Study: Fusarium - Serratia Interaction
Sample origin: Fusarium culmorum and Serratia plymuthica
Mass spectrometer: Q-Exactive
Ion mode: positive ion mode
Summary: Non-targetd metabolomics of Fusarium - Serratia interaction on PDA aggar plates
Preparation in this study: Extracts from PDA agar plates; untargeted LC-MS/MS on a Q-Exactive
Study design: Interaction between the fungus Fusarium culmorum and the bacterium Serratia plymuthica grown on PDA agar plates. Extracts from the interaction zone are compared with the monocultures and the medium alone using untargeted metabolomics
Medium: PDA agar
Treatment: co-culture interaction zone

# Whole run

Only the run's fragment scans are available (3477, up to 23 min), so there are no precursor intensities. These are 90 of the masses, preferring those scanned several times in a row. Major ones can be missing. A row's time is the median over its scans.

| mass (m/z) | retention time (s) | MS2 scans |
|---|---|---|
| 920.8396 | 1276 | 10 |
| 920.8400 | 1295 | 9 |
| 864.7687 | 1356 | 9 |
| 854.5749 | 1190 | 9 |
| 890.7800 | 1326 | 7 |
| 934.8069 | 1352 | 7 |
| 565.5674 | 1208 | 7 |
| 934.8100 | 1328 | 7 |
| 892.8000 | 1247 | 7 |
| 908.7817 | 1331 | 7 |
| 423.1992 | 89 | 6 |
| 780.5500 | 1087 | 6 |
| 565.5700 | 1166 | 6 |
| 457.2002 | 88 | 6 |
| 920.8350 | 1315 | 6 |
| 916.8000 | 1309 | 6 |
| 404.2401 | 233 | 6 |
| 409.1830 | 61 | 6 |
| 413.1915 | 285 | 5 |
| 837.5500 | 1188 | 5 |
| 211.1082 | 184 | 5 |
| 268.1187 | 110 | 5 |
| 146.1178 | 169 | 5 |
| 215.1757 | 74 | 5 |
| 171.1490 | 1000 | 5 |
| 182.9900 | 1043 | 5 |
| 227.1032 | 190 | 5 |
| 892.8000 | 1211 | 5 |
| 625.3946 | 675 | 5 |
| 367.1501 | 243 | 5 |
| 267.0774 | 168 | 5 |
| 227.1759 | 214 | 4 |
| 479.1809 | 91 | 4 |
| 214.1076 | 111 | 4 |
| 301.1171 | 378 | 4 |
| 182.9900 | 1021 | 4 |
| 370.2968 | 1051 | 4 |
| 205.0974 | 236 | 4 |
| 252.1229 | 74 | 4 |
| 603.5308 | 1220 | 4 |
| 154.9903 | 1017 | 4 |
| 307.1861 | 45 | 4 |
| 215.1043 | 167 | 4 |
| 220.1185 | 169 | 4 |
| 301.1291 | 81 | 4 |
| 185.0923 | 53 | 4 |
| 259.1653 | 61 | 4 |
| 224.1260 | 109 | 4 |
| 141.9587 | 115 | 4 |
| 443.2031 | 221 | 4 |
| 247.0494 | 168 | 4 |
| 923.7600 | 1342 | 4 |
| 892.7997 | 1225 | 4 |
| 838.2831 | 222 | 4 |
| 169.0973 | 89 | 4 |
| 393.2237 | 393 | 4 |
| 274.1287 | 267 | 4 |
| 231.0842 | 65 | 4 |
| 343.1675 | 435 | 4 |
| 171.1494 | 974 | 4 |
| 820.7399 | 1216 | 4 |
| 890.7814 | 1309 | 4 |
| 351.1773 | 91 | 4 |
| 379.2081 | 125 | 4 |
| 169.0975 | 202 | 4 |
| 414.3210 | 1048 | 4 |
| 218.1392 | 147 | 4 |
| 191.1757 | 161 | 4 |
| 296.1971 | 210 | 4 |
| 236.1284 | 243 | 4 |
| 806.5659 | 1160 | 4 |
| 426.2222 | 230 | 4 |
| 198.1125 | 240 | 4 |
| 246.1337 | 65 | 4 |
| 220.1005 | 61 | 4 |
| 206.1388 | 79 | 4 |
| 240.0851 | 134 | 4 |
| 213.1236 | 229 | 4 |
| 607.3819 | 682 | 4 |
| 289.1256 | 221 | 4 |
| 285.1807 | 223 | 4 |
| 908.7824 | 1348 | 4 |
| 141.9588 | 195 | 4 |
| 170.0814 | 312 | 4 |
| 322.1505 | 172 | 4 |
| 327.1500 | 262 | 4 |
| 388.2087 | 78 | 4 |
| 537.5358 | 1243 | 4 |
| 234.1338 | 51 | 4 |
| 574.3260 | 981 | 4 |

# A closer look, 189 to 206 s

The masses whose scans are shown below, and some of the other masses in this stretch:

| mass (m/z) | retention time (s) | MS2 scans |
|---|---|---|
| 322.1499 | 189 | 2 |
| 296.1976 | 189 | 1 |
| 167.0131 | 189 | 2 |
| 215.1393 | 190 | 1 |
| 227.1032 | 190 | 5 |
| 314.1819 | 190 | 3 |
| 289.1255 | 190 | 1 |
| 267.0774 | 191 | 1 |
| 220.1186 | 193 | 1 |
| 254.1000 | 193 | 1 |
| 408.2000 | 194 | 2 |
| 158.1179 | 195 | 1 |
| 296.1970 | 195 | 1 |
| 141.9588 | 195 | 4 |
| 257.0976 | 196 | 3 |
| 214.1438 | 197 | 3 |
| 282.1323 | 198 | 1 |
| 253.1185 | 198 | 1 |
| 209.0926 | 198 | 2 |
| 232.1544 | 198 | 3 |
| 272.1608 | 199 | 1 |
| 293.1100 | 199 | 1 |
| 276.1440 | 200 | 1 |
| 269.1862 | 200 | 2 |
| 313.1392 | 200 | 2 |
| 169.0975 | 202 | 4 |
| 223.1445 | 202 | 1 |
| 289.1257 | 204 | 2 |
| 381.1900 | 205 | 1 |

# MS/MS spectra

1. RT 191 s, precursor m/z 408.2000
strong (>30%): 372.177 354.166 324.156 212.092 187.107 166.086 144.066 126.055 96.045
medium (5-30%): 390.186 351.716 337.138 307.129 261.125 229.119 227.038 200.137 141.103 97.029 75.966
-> Ion C16H30N3O9+, likely [M+H]+ of C16H29N3O9; structure open. Confidence 0.97.
Peak formulas, by exact mass: 390.186 C16H28N3O8+ (loss of H2O); 372.177 C16H26N3O7+ (loss of 2 H2O); 354.166 C16H24N3O6+ (loss of 3 H2O); 324.156 C15H22N3O5+; 307.129 C15H19N2O5+; 261.125 C14H17N2O3+; 229.119 C10H17N2O4+; 212.092 C10H14NO4+; 187.107 C8H15N2O3+; 166.086 C9H12NO2+; 144.066 C6H10NO3+; 141.103 C7H13N2O+; 126.055 C6H8NO2+; 97.029 C5H5O2+; 96.045 C5H6NO+

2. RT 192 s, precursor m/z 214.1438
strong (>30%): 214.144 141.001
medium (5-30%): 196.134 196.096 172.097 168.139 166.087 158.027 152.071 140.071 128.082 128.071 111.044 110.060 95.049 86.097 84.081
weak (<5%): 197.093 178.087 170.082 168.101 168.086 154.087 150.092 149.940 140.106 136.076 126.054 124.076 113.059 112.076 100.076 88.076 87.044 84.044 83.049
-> Composition C11H20NO3+; not identified further. Confidence 0.99.
Peak formulas, by exact mass: 214.144 C11H20NO3+ (precursor); 196.134 C11H18NO2+ (loss of H2O); 172.097 C8H14NO3+ (loss of C3H6); 170.082 C8H12NO3+ (loss of C3H8); 168.139 C10H18NO+ (loss of CH2O2); 166.087 C9H12NO2+; 154.087 C8H12NO2+ (loss of C3H8O); 152.071 C8H10NO2+; 150.092 C9H12NO+; 140.106 C8H14NO+ (loss of C3H6O2); 140.071 C7H10NO2+ (loss of C4H10O); 136.076 C8H10NO+; 128.071 C6H10NO2+ (loss of C5H10O); 126.054 C6H8NO2+ (loss of C5H12O); 124.076 C7H10NO+ (loss of C4H10O2); 113.059 C6H9O2+; 112.076 C6H10NO+; 111.044 C6H7O2+; 110.060 C6H8NO+; 100.076 C5H10NO+; 95.049 C6H7O+; 88.076 C4H10NO+; 87.044 C4H7O2+; 86.097 C5H12N+; 84.081 C5H10N+; 84.044 C4H6NO+; 83.049 C5H7O+

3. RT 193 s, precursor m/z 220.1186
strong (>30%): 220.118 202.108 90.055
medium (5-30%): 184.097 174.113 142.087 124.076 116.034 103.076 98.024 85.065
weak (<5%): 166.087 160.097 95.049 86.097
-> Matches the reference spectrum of pantothenic acid. Formula C9H17NO5, ion [M+H]+, structure CC(C)(CO)C(O)C(=O)NCCC(=O)O.
Peak formulas, by exact mass: 220.118 C9H18NO5+ (precursor); 202.108 C9H16NO4+ (loss of H2O); 184.097 C9H14NO3+ (loss of 2 H2O); 174.113 C8H16NO3+ (loss of CH2O2); 166.087 C9H12NO2+ (loss of 3 H2O); 160.097 C7H14NO3+ (piece *CNC(=O)C(O)C(C)(C)CO); 142.087 C7H12NO2+ (loss of C2H6O3); 124.076 C7H10NO+; 116.034 C4H6NO3+ (piece *C(=O)NCCC(=O)O); 103.076 C5H11O2+ (piece *C(O)C(C)(C)CO); 98.024 C4H4NO2+; 95.049 C6H7O+; 90.055 C3H8NO2+; 85.065 C5H9O+

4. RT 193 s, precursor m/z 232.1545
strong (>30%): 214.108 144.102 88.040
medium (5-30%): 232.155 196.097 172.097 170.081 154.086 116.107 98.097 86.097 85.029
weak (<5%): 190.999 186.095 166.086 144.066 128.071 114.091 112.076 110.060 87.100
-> Composition C11H22NO4+; not identified further. Confidence 1.00.
Peak formulas, by exact mass: 232.155 C11H22NO4+ (precursor); 172.097 C8H14NO3+ (loss of C3H8O); 170.081 C8H12NO3+; 154.086 C8H12NO2+; 144.102 C7H14NO2+ (loss of C4H8O2); 144.066 C6H10NO3+ (loss of C5H12O); 116.107 C6H14NO+; 98.097 C6H12N+; 88.040 C3H6NO2+; 86.097 C5H12N+; 85.029 C4H5O2+

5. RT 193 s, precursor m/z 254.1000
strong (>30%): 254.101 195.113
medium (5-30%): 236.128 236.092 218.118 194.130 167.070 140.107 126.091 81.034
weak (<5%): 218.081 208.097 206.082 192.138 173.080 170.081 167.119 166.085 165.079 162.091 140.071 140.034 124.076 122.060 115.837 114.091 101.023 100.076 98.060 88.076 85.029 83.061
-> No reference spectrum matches. Formula: undetermined. Low-mass fragments fit 140.071 C7H10NO2+, 88.076 C4H10NO+, 81.034 C5H5O+.

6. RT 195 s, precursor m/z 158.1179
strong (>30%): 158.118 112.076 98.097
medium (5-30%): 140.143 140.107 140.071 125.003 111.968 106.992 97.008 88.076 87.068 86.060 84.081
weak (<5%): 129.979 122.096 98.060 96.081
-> Ion C8H16NO2+, likely [M+H]+ of C8H15NO2; structure open. Confidence 0.86.
Peak formulas, by exact mass: 158.118 C8H16NO2+ (precursor); 140.107 C8H14NO+ (loss of H2O); 122.096 C8H12N+ (loss of 2 H2O); 112.076 C6H10NO+ (loss of C2H6O); 98.097 C6H12N+ (loss of C2H4O2); 98.060 C5H8NO+ (loss of C3H8O); 96.081 C6H10N+ (loss of C2H6O2); 88.076 C4H10NO+ (loss of C4H6O); 86.060 C4H8NO+ (loss of C4H8O); 84.081 C5H10N+ (loss of C3H6O2)

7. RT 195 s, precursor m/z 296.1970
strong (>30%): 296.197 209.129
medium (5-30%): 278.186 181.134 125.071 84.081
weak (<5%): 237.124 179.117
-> Ion C15H26N3O3+, likely [M+H]+ of C15H25N3O3; structure open. Confidence 0.96.
Peak formulas, by exact mass: 296.197 C15H26N3O3+ (precursor); 278.186 C15H24N3O2+ (loss of H2O); 237.124 C12H17N2O3+ (loss of C3H9N); 209.129 C11H17N2O2+ (loss of C4H9NO); 181.134 C10H17N2O+; 179.117 C10H15N2O+; 125.071 C6H9N2O+; 84.081 C5H10N+

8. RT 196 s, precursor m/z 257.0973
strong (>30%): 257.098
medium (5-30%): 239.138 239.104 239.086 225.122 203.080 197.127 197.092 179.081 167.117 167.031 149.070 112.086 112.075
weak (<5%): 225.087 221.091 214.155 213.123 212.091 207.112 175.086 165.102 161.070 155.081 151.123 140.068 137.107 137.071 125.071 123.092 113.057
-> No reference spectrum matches. Formula: undetermined. Mass differences fit H2O to 239.086. Low-mass fragments fit 151.123 C9H15N2+, 123.092 C7H11N2+.

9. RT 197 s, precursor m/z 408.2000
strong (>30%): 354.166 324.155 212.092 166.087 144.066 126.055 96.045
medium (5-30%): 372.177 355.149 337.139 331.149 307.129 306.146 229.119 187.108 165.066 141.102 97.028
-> Ion C16H30N3O9+, likely [M+H]+ of C16H29N3O9; structure open. Confidence 0.97.
Peak formulas, by exact mass: 372.177 C16H26N3O7+ (loss of 2 H2O); 355.149 C16H23N2O7+ (loss of 2 H2O + NH3); 354.166 C16H24N3O6+ (loss of 3 H2O); 337.139 C16H21N2O6+; 331.149 C14H23N2O7+ (loss of C2H7NO2); 324.155 C15H22N3O5+; 307.129 C15H19N2O5+; 306.146 C15H20N3O4+; 229.119 C10H17N2O4+; 212.092 C10H14NO4+; 187.108 C8H15N2O3+; 166.087 C9H12NO2+; 165.066 C8H9N2O2+; 144.066 C6H10NO3+; 141.102 C7H13N2O+; 126.055 C6H8NO2+; 97.028 C5H5O2+; 96.045 C5H6NO+

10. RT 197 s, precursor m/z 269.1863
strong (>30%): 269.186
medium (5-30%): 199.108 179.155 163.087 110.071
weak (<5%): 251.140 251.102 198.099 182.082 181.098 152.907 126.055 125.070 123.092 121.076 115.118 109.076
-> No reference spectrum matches. Formula: undetermined. Low-mass fragments fit 123.092 C7H11N2+, 121.076 C7H9N2+, 109.076 C6H9N2+.

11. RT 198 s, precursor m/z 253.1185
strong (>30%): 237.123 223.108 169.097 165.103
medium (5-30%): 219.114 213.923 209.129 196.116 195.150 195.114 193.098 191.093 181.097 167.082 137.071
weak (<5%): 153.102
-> Ion C12H17N2O4+, likely [M+H]+ of C12H16N2O4; structure open. Confidence 0.73.
Peak formulas, by exact mass: 223.108 C11H15N2O3+ (loss of CH2O); 209.129 C11H17N2O2+ (loss of CO2); 195.114 C10H15N2O2+ (loss of C2H2O2); 193.098 C10H13N2O2+ (loss of C2H4O2); 181.097 C9H13N2O2+ (loss of C3H4O2); 169.097 C8H13N2O2+ (loss of C4H4O2); 167.082 C8H11N2O2+ (loss of C4H6O2); 165.103 C9H13N2O+ (loss of C3H4O3); 153.102 C8H13N2O+; 137.071 C7H9N2O+

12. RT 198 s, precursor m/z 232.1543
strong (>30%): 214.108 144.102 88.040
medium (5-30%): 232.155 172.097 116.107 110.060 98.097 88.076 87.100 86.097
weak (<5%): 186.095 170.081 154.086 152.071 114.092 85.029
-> Composition C11H22NO4+; not identified further. Confidence 1.00.
Peak formulas, by exact mass: 232.155 C11H22NO4+ (precursor); 172.097 C8H14NO3+ (loss of C3H8O); 170.081 C8H12NO3+; 144.102 C7H14NO2+ (loss of C4H8O2); 116.107 C6H14NO+; 114.092 C6H12NO+; 110.060 C6H8NO+; 98.097 C6H12N+; 88.076 C4H10NO+; 88.040 C3H6NO2+; 86.097 C5H12N+; 85.029 C4H5O2+

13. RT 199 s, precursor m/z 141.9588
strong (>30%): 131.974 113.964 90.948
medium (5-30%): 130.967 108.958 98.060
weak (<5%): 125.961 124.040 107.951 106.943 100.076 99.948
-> Reads as inorganic or metal-containing ion. Confidence 0.80.

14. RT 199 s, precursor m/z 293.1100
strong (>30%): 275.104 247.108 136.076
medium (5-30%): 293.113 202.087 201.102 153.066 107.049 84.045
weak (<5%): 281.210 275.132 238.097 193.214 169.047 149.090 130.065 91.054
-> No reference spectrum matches. Formula: undetermined. Low-mass fragments fit 107.049 C7H7O+, 84.045 C4H6NO+.

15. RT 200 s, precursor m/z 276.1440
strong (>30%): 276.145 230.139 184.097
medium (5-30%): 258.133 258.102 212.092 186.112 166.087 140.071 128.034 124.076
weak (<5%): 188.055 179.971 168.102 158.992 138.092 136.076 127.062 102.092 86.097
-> Ion C12H22NO6+, likely [M+H]+ of C12H21NO6; structure open. Confidence 0.95.
Peak formulas, by exact mass: 276.145 C12H22NO6+ (precursor); 258.133 C12H20NO5+ (loss of H2O); 230.139 C11H20NO4+ (loss of CH2O2); 212.092 C10H14NO4+; 188.055 C7H10NO5+ (loss of C5H12O); 186.112 C9H16NO3+ (loss of C3H6O3); 184.097 C9H14NO3+ (loss of C3H8O3); 168.102 C9H14NO2+; 166.087 C9H12NO2+; 140.071 C7H10NO2+; 136.076 C8H10NO+; 128.034 C5H6NO3+; 124.076 C7H10NO+; 102.092 C5H12NO+

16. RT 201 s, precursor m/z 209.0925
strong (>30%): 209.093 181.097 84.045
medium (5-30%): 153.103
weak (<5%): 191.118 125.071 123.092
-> Composition C10H13N2O3+; not identified further. A better scan would help confirm this. Confidence 0.95.
Peak formulas, by exact mass: 209.093 C10H13N2O3+ (precursor); 181.097 C9H13N2O2+ (loss of CO); 153.103 C8H13N2O+ (loss of C2O2); 84.045 C4H6NO+

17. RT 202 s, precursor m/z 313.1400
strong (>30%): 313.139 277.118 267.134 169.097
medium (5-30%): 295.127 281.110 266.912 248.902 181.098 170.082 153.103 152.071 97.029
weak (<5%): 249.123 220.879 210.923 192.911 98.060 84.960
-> Formula C14H20N2O6 ([M+H]+), rings plus double bonds: 6. No structure assigned.
Peak formulas, by exact mass: 313.139 C14H21N2O6+ (precursor); 277.118 C14H17N2O4+ (loss of 2 H2O); 267.134 C13H19N2O4+ (loss of CH2O2); 249.123 C13H17N2O3+ (loss of CH2O2 + H2O); 181.098 C9H13N2O2+; 170.082 C8H12NO3+; 169.097 C8H13N2O2+; 153.103 C8H13N2O+; 152.071 C8H10NO2+; 98.060 C5H8NO+; 97.029 C5H5O2+

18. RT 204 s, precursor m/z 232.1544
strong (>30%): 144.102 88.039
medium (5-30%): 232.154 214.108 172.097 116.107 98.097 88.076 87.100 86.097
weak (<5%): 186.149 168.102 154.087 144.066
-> Composition C11H22NO4+; not identified further. Confidence 1.00.
Peak formulas, by exact mass: 232.154 C11H22NO4+ (precursor); 186.149 C10H20NO2+ (loss of CH2O2); 172.097 C8H14NO3+ (loss of C3H8O); 144.102 C7H14NO2+ (loss of C4H8O2); 116.107 C6H14NO+; 98.097 C6H12N+; 88.076 C4H10NO+; 88.039 C3H6NO2+; 86.097 C5H12N+

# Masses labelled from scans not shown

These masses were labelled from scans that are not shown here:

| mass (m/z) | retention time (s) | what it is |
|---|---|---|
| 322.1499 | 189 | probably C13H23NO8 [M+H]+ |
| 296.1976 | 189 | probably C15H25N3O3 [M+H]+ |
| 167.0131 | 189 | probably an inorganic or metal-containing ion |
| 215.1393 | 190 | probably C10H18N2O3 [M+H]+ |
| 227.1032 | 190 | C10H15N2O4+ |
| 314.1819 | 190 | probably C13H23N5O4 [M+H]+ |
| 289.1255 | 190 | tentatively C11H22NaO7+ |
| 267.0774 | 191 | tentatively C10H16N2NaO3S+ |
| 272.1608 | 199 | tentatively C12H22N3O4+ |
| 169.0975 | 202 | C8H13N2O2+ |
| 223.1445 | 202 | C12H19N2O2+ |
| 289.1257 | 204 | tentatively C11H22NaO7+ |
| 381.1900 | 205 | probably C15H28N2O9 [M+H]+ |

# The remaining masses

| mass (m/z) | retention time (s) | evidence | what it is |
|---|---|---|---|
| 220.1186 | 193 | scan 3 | putatively pantothenic acid, C9H17NO5 [M+H]+ |
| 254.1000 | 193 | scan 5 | unknown |
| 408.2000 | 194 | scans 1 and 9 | probably C16H29N3O9 [M+H]+ |
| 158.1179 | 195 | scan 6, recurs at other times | probably C8H15NO2 [M+H]+ (perhaps background, or a peak's tail) |
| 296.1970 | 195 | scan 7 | probably C15H25N3O3 [M+H]+ |
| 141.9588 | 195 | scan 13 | probably an inorganic or metal-containing ion |
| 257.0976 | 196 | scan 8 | unknown |
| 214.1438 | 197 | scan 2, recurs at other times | C11H20NO3+ (perhaps background, or a peak's tail) |
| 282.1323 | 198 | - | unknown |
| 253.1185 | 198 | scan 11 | probably C12H16N2O4 [M+H]+ |
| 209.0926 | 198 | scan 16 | probably C10H13N2O3+ |
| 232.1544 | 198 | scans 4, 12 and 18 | C11H22NO4+ |
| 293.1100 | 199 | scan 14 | unknown |
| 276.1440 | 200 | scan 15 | probably C12H21NO6 [M+H]+ |
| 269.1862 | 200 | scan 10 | unknown |
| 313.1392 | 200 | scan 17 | probably C14H20N2O6 [M+H]+ |